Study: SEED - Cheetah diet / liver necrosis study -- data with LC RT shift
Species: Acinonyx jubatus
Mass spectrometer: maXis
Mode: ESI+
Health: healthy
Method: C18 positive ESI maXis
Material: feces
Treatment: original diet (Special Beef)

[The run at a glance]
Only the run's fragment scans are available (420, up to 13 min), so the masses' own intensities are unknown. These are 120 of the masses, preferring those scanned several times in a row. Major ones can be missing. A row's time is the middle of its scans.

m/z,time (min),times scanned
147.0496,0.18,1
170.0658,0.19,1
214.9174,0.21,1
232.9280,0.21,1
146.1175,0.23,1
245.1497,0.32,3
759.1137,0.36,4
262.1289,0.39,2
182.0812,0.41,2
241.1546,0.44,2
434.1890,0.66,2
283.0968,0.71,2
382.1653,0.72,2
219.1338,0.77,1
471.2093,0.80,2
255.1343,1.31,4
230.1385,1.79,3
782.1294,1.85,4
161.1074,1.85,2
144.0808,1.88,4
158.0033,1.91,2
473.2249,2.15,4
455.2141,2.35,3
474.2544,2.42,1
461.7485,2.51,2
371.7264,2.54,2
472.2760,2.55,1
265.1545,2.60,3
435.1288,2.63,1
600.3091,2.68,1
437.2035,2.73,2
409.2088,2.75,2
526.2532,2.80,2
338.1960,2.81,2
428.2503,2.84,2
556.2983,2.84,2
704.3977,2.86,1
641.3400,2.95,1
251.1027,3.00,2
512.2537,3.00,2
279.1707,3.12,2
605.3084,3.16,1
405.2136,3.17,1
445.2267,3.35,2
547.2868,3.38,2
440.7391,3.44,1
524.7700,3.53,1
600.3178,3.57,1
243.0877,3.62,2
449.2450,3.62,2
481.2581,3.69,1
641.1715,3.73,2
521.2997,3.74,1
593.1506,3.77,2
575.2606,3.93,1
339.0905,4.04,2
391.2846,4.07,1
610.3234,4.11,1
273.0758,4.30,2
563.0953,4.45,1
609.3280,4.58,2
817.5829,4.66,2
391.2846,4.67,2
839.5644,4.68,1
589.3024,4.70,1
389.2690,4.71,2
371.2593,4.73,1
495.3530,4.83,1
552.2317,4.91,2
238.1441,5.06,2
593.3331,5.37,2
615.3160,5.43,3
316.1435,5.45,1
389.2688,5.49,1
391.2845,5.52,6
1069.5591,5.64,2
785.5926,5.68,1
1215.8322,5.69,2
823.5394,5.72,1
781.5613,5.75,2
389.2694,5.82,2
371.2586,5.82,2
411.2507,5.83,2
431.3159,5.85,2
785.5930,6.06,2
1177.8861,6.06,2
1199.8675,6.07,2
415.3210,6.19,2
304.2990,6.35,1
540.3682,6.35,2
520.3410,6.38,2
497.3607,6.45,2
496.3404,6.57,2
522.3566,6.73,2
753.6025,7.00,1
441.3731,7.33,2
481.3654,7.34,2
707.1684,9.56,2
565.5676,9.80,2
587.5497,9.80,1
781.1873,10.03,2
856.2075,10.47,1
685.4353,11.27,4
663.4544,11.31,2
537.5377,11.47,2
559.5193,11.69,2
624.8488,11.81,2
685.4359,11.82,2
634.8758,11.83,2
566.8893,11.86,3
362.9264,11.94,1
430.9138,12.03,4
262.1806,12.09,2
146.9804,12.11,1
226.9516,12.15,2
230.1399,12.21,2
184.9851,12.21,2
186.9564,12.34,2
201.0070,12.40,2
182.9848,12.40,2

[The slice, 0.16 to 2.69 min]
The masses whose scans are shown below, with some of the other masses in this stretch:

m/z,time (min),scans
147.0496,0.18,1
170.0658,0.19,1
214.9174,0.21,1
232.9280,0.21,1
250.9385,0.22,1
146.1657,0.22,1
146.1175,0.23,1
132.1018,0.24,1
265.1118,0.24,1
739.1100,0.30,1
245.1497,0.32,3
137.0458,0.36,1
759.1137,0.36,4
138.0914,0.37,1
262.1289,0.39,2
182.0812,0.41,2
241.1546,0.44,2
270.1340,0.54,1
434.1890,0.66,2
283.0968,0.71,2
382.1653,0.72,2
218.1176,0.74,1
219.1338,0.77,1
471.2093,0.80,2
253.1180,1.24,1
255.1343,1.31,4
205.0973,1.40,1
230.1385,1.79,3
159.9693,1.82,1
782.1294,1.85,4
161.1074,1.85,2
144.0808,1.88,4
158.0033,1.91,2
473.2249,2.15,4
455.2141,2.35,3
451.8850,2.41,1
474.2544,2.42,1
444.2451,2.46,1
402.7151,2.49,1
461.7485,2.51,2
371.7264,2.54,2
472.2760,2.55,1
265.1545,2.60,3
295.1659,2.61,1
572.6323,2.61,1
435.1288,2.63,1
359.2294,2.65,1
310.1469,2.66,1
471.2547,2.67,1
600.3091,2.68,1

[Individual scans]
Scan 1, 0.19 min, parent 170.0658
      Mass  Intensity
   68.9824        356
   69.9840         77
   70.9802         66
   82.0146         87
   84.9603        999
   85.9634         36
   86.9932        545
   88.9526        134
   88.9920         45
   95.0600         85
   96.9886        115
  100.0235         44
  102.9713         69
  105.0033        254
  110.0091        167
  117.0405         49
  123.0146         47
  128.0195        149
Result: Neutral losses: C3H6 to 128.0195.

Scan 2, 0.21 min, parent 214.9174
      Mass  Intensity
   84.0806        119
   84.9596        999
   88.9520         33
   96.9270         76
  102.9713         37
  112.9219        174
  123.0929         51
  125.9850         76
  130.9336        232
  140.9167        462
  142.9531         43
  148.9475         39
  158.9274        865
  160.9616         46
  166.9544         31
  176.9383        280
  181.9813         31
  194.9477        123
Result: Likely inorganic or metal-containing ion.

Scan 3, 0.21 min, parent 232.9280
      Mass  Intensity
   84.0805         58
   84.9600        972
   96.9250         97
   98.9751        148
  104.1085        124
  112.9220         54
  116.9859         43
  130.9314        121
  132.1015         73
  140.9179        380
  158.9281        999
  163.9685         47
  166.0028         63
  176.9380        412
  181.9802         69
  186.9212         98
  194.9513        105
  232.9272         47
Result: Likely inorganic or metal-containing ion.

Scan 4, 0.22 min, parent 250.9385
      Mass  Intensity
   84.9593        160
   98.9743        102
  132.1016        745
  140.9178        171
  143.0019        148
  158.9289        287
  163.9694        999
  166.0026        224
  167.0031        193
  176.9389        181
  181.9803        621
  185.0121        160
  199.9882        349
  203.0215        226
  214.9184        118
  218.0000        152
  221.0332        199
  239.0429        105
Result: Neutral losses: 2 H2O to 214.9184, C2H2O3 to 176.9389.

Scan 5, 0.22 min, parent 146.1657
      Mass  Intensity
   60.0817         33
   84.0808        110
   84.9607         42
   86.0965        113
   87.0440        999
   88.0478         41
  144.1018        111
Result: Ion formula C7H20N3+; adduct and structure open. Some main peaks are unassigned, so the spectrum may be mixed.

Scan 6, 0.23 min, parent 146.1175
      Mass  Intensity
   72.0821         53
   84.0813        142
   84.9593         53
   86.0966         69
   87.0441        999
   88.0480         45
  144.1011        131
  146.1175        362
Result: Tentatively Acetylcholine, CC(=O)OCC[N+](C)(C)C (C7H16NO2, [M]+).
Chance of each structure for C7H16NO2 [M]+: Acetylcholine, CC(=O)OCC[N+](C)(C)C: 57% | Deoxycarnitine, C[N+](C)(C)CCCC(=O)O: 9% | not listed: 34%
Peaks: m/z 146.1175 precursor | m/z 87.0441 C4H7O2+ (loss of C3H9N) | m/z 86.0966 C5H12N+ (loss of C2H4O2) | m/z 84.0813 C5H10N+ (loss of C2H6O2)

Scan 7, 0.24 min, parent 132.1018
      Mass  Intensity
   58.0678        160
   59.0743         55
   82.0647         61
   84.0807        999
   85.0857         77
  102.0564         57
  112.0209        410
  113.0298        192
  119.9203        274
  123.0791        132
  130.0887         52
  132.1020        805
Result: Ion formula C6H14NO2+; adduct and structure open.

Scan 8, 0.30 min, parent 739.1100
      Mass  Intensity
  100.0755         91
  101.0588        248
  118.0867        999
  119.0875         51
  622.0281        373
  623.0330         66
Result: Small ions: 118.0867 C5H12NO2+, 100.0755 C5H10NO+.

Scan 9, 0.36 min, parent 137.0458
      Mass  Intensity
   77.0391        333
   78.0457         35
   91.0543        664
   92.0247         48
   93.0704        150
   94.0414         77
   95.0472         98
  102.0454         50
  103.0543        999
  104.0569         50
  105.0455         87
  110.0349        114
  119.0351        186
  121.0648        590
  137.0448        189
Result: Ion formula C5H5N4O+; adduct and structure open. Some main peaks are unassigned, so the spectrum may be mixed.

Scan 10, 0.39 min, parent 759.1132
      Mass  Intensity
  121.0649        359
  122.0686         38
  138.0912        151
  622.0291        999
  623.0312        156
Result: Small ions: 138.0912 C8H12NO+, 121.0649 C8H9O+.

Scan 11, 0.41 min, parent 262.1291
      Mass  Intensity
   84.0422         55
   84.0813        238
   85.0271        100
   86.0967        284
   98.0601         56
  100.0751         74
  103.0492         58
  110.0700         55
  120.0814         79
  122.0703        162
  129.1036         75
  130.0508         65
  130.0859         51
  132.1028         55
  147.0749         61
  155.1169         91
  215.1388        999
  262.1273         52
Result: Ion formula C11H20NO6+; adduct and structure open. This scan alone may not settle the call. Some main peaks are unassigned, so the spectrum may be mixed.

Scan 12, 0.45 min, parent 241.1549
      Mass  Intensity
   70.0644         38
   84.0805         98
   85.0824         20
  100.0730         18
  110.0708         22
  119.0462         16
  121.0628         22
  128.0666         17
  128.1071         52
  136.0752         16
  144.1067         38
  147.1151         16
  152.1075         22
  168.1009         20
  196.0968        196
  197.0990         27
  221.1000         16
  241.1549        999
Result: Ion formula C12H21N2O3+; adduct and structure open. This scan alone may not settle the call.
Peaks: m/z 241.1549 precursor | m/z 196.0968 C10H14NO3+ (loss of C2H7N) | m/z 168.1009 C9H14NO2+ (loss of C3H7NO) | m/z 152.1075 C9H14NO+ (loss of C3H7NO2) | m/z 136.0752 C8H10NO+ | m/z 128.1071 C7H14NO+ | m/z 84.0805 C5H10N+ | m/z 70.0644 C4H8N+

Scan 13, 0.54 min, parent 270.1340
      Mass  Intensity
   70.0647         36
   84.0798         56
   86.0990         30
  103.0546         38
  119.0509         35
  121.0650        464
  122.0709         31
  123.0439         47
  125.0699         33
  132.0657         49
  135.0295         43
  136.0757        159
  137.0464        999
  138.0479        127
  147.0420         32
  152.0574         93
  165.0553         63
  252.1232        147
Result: Ion C13H20NO5+, likely [M+H]+ of C13H19NO5; structure open. Likely class: Phenols. This scan alone may not settle the call.
Peaks: m/z 252.1232 C13H18NO4+ (loss of H2O) | m/z 165.0553 C9H9O3+ | m/z 137.0464 C7H7NO2+• | m/z 136.0757 C8H10NO+ | m/z 135.0295 C4H7O5+ | m/z 132.0657 C5H10NO3+ | m/z 123.0439 C7H7O2+ | m/z 121.0650 C8H9O+ | m/z 84.0798 C5H10N+

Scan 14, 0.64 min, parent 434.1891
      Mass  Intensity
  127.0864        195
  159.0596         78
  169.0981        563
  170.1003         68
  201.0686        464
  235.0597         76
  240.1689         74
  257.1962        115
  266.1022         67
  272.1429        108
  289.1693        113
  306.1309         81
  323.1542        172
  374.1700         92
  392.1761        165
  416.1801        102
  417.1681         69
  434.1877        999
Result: Ion C17H32N5O4S2+, likely [M+H]+ of C17H31N5O4S2; structure open.
Peaks: m/z 434.1877 precursor | m/z 323.1542 C15H23N4O2S+ | m/z 306.1309 C12H24N3O2S2+ | m/z 289.1693 C12H25N4O2S+ | m/z 272.1429 C12H22N3O2S+ | m/z 266.1022 C14H20NS2+ | m/z 257.1962 C12H25N4O2+ | m/z 235.0597 C10H9N3O4+• | m/z 201.0686 C8H13N2O2S+ | m/z 127.0864 C6H11N2O+

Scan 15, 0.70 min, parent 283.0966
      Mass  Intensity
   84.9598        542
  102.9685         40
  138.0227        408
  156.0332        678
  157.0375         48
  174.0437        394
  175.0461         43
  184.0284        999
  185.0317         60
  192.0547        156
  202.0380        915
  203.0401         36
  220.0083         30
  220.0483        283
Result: Reads as calcium adduct ion (CaC11H19N2O4+).

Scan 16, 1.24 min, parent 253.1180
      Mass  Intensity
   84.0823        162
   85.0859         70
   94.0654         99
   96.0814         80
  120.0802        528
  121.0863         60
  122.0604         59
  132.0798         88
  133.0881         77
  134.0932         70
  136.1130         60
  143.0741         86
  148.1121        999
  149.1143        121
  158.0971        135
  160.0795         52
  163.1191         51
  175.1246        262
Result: Ion formula probably C12H17N2O4+.
Peaks: m/z 158.0971 C11H12N+ (loss of CH5NO4) | m/z 148.1121 C10H14N+ | m/z 136.1130 C9H14N+ | m/z 132.0798 C9H10N+ | m/z 122.0604 C7H8NO+ | m/z 120.0802 C8H10N+ | m/z 96.0814 C6H10N+ | m/z 94.0654 C6H8N+

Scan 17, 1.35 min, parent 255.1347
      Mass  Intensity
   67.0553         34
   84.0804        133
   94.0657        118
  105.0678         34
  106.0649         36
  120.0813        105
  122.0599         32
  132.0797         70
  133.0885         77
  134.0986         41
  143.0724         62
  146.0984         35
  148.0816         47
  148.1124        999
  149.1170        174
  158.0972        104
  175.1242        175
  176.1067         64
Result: Ion C12H19N2O4+, likely [M+H]+ of C12H18N2O4; structure open.
Peaks: m/z 176.1067 C11H14NO+ (loss of CH5NO3) | m/z 158.0972 C11H12N+ | m/z 148.1124 C10H14N+ | m/z 120.0813 C8H10N+ | m/z 94.0657 C6H8N+ | m/z 84.0804 C5H10N+

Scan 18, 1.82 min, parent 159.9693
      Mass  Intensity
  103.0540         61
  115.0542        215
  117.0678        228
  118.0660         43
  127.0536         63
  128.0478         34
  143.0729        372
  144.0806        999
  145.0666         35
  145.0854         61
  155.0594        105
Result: Unknown.

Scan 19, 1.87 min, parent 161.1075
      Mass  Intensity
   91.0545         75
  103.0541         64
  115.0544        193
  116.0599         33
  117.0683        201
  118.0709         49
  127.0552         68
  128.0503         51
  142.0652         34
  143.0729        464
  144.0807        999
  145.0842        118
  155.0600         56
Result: [M+H]+ of C10H12N2, probably Tryptamine, NCCc1c[nH]c2ccccc12. Likely class: Indoles and derivatives.
Chance of each structure for C10H12N2 [M+H]+: Tryptamine, NCCc1c[nH]c2ccccc12: 83% | not listed: 17%
Peaks: m/z 144.0807 C10H10N+ (loss of NH3) | m/z 143.0729 C10H9N+• | m/z 115.0544 C9H7+ (loss of CH6N2) | m/z 103.0541 C8H7+ (loss of C2H6N2) | m/z 91.0545 C7H7+ (loss of C3H6N2)

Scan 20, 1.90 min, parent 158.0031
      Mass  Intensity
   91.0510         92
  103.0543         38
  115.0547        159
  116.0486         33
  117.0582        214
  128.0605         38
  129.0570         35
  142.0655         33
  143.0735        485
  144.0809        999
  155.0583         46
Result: No annotation.

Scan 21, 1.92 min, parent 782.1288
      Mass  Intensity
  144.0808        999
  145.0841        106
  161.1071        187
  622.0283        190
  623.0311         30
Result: Small ions: 161.1071 C10H13N2+, 144.0808 C10H10N+.

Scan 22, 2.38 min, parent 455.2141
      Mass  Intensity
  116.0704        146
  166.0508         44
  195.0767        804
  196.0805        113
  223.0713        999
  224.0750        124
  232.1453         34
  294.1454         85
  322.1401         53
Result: Ion formula probably C20H31N4O8+. Another ion of the same compound would help confirm this.
Peaks: m/z 322.1401 C15H20N3O5+ | m/z 294.1454 C14H20N3O4+ | m/z 223.0713 C10H11N2O4+ | m/z 195.0767 C9H11N2O3+ | m/z 166.0508 C8H8NO3+ | m/z 116.0704 C5H10NO2+

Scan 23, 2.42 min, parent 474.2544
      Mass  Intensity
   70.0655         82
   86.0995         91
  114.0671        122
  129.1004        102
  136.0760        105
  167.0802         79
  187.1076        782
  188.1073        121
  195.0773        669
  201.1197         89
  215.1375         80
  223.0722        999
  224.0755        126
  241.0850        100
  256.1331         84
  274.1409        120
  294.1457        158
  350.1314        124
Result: Small ions: 136.0760 C8H10NO+, 70.0655 C4H8N+.

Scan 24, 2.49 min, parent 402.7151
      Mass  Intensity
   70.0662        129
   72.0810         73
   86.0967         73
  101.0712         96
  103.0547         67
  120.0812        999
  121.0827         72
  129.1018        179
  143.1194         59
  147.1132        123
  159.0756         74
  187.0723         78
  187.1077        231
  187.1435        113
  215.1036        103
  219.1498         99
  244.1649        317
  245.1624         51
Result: Small ions: 147.1132 C6H15N2O2+, 129.1018 C6H13N2O+, 120.0812 C8H10N+, 103.0547 C8H7+, 101.0712 C4H9N2O+, 86.0967 C5H12N+, 72.0810 C4H10N+. Often a marker: 120.0812 (phenylalanine immonium); isomers are possible.

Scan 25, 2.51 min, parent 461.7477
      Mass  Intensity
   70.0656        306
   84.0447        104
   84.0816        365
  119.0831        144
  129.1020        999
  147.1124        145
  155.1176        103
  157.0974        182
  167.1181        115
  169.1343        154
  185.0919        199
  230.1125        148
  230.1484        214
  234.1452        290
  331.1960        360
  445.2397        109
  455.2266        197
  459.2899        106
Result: Small ions: 167.1181 C9H15N2O+, 157.0974 C7H13N2O2+, 155.1176 C8H15N2O+, 147.1124 C6H15N2O2+, 129.1020 C6H13N2O+, 84.0447 C4H6NO+, 70.0656 C4H8N+. Often a marker: 70.0656 (proline immonium); isomers are possible.

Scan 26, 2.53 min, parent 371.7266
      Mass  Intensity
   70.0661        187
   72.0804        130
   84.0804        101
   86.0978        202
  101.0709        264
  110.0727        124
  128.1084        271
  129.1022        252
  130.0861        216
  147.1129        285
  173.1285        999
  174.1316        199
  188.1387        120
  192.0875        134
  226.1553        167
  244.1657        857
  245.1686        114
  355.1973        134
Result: Small ions: 147.1129 C6H15N2O2+, 130.0861 C6H12NO2+, 129.1022 C6H13N2O+, 101.0709 C4H9N2O+, 84.0804 C5H10N+, 72.0804 C4H10N+.

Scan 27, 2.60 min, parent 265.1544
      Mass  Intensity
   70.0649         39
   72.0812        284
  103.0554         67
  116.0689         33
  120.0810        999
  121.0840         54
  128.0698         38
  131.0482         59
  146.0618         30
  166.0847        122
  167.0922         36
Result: Ion C14H21N2O3+, likely [M+H]+ of C14H20N2O3; structure open. Likely class: Carboxylic acids and derivatives.
Chance of each structure for C14H20N2O3 [M+H]+: Valylphenylalanine, CC(C)C(N)C(=O)NC(Cc1ccccc1)C(=O)O: 10% | not listed: 90%
Peaks: m/z 131.0482 C9H7O+ | m/z 120.0810 C8H10N+ | m/z 72.0812 C4H10N+

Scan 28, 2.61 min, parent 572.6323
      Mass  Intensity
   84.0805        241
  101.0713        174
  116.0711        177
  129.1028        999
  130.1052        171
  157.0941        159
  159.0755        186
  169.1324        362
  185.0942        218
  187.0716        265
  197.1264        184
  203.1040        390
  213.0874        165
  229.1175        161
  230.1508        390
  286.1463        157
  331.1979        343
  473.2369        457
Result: Small ions: 116.0711 C5H10NO2+, 101.0713 C4H9N2O+, 84.0805 C5H10N+. Often a marker: 84.0805 (lysine or pipecolate immonium); isomers are possible.

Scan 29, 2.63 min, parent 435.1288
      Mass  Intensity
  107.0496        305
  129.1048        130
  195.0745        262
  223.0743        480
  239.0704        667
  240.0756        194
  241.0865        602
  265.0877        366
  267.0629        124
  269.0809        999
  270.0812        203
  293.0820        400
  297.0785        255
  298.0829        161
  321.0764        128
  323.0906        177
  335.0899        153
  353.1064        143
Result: Small ions: 107.0496 C7H7O+.

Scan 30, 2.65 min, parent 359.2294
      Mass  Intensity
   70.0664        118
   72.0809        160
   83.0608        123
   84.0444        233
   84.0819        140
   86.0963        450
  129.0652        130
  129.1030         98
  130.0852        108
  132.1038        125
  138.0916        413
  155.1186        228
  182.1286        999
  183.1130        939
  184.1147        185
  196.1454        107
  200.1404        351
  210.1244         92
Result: Tentatively Gln-Val-Leu, CC(C)CC(NC(=O)C(NC(=O)C(N)CCC(N)=O)C(C)C)C(=O)O or a related isomer (C16H30N4O5, [M+H]+).
Chance of each structure for C16H30N4O5 [M+H]+: Gln-Val-Leu, CC(C)CC(NC(=O)C(NC(=O)C(N)CCC(N)=O)C(C)C)C(=O)O: 37% | Gln-Val-Ile, CCC(C)C(NC(=O)C(NC(=O)C(N)CCC(N)=O)C(C)C)C(=O)O: 11% | not listed: 52%
Peaks: m/z 210.1244 C10H16N3O2+ | m/z 183.1130 C9H15N2O2+ | m/z 182.1286 C9H16N3O+ | m/z 155.1186 C8H15N2O+ | m/z 138.0916 C8H12NO+ | m/z 129.1030 C6H13N2O+ | m/z 129.0652 C5H9N2O2+ | m/z 86.0963 C5H12N+ | m/z 84.0444 C4H6NO+ | m/z 83.0608 C4H7N2+ | m/z 72.0809 C4H10N+

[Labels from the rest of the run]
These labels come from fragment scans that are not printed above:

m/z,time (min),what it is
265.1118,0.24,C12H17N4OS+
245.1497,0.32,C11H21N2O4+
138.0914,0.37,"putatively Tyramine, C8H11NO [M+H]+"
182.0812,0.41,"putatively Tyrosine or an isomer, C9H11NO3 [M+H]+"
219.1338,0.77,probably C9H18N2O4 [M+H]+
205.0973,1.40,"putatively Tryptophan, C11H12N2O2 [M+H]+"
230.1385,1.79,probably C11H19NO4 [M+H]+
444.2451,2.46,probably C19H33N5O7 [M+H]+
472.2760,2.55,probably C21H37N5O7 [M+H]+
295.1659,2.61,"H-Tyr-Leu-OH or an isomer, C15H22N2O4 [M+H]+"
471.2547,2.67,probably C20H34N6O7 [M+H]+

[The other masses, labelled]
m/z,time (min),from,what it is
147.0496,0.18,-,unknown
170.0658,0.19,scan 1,unknown
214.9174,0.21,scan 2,probably an inorganic or metal-containing ion
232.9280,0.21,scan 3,probably an inorganic or metal-containing ion
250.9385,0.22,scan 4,unknown
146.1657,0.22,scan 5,probably C7H20N3+ (the spectrum may be mixed)
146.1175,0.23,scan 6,"tentatively Acetylcholine, C7H16NO2 [M]+"
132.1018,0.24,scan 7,probably C6H14NO2+
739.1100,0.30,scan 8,unknown
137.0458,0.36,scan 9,probably C5H5N4O+ (the spectrum may be mixed)
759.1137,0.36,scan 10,unknown
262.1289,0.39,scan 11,probably C11H20NO6+ (the spectrum may be mixed)
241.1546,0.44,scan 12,probably C12H21N2O3+
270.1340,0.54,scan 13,probably C13H19NO5 [M+H]+
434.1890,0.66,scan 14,probably C17H31N5O4S2 [M+H]+
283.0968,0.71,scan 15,probably a calcium adduct ion
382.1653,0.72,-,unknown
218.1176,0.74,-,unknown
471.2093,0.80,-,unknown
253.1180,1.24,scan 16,tentatively C12H17N2O4+
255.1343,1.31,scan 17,probably C12H18N2O4 [M+H]+
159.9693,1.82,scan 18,unknown
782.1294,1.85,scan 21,unknown
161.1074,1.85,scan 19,"likely Tryptamine, C10H12N2 [M+H]+"
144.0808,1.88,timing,probably [M+H-NH3]+ of the molecule that gives 161.1074 (likely Tryptamine)
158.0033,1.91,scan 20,unknown
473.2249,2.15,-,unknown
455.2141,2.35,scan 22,tentatively C20H31N4O8+
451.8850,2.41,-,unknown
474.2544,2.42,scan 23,unknown
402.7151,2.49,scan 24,unknown
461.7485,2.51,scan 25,unknown
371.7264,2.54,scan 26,unknown
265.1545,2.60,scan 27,probably C14H20N2O3 [M+H]+
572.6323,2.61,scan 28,unknown
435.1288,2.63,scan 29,unknown
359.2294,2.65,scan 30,"tentatively Gln-Val-Leu or an isomer, C16H30N4O5 [M+H]+"
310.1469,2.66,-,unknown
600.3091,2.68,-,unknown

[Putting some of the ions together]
- At 1.85 min, 2 masses probably come from one molecule, likely Tryptamine (C10H12N2): 161.1074 [M+H]+ and 144.0808 [M+H-NH3]+.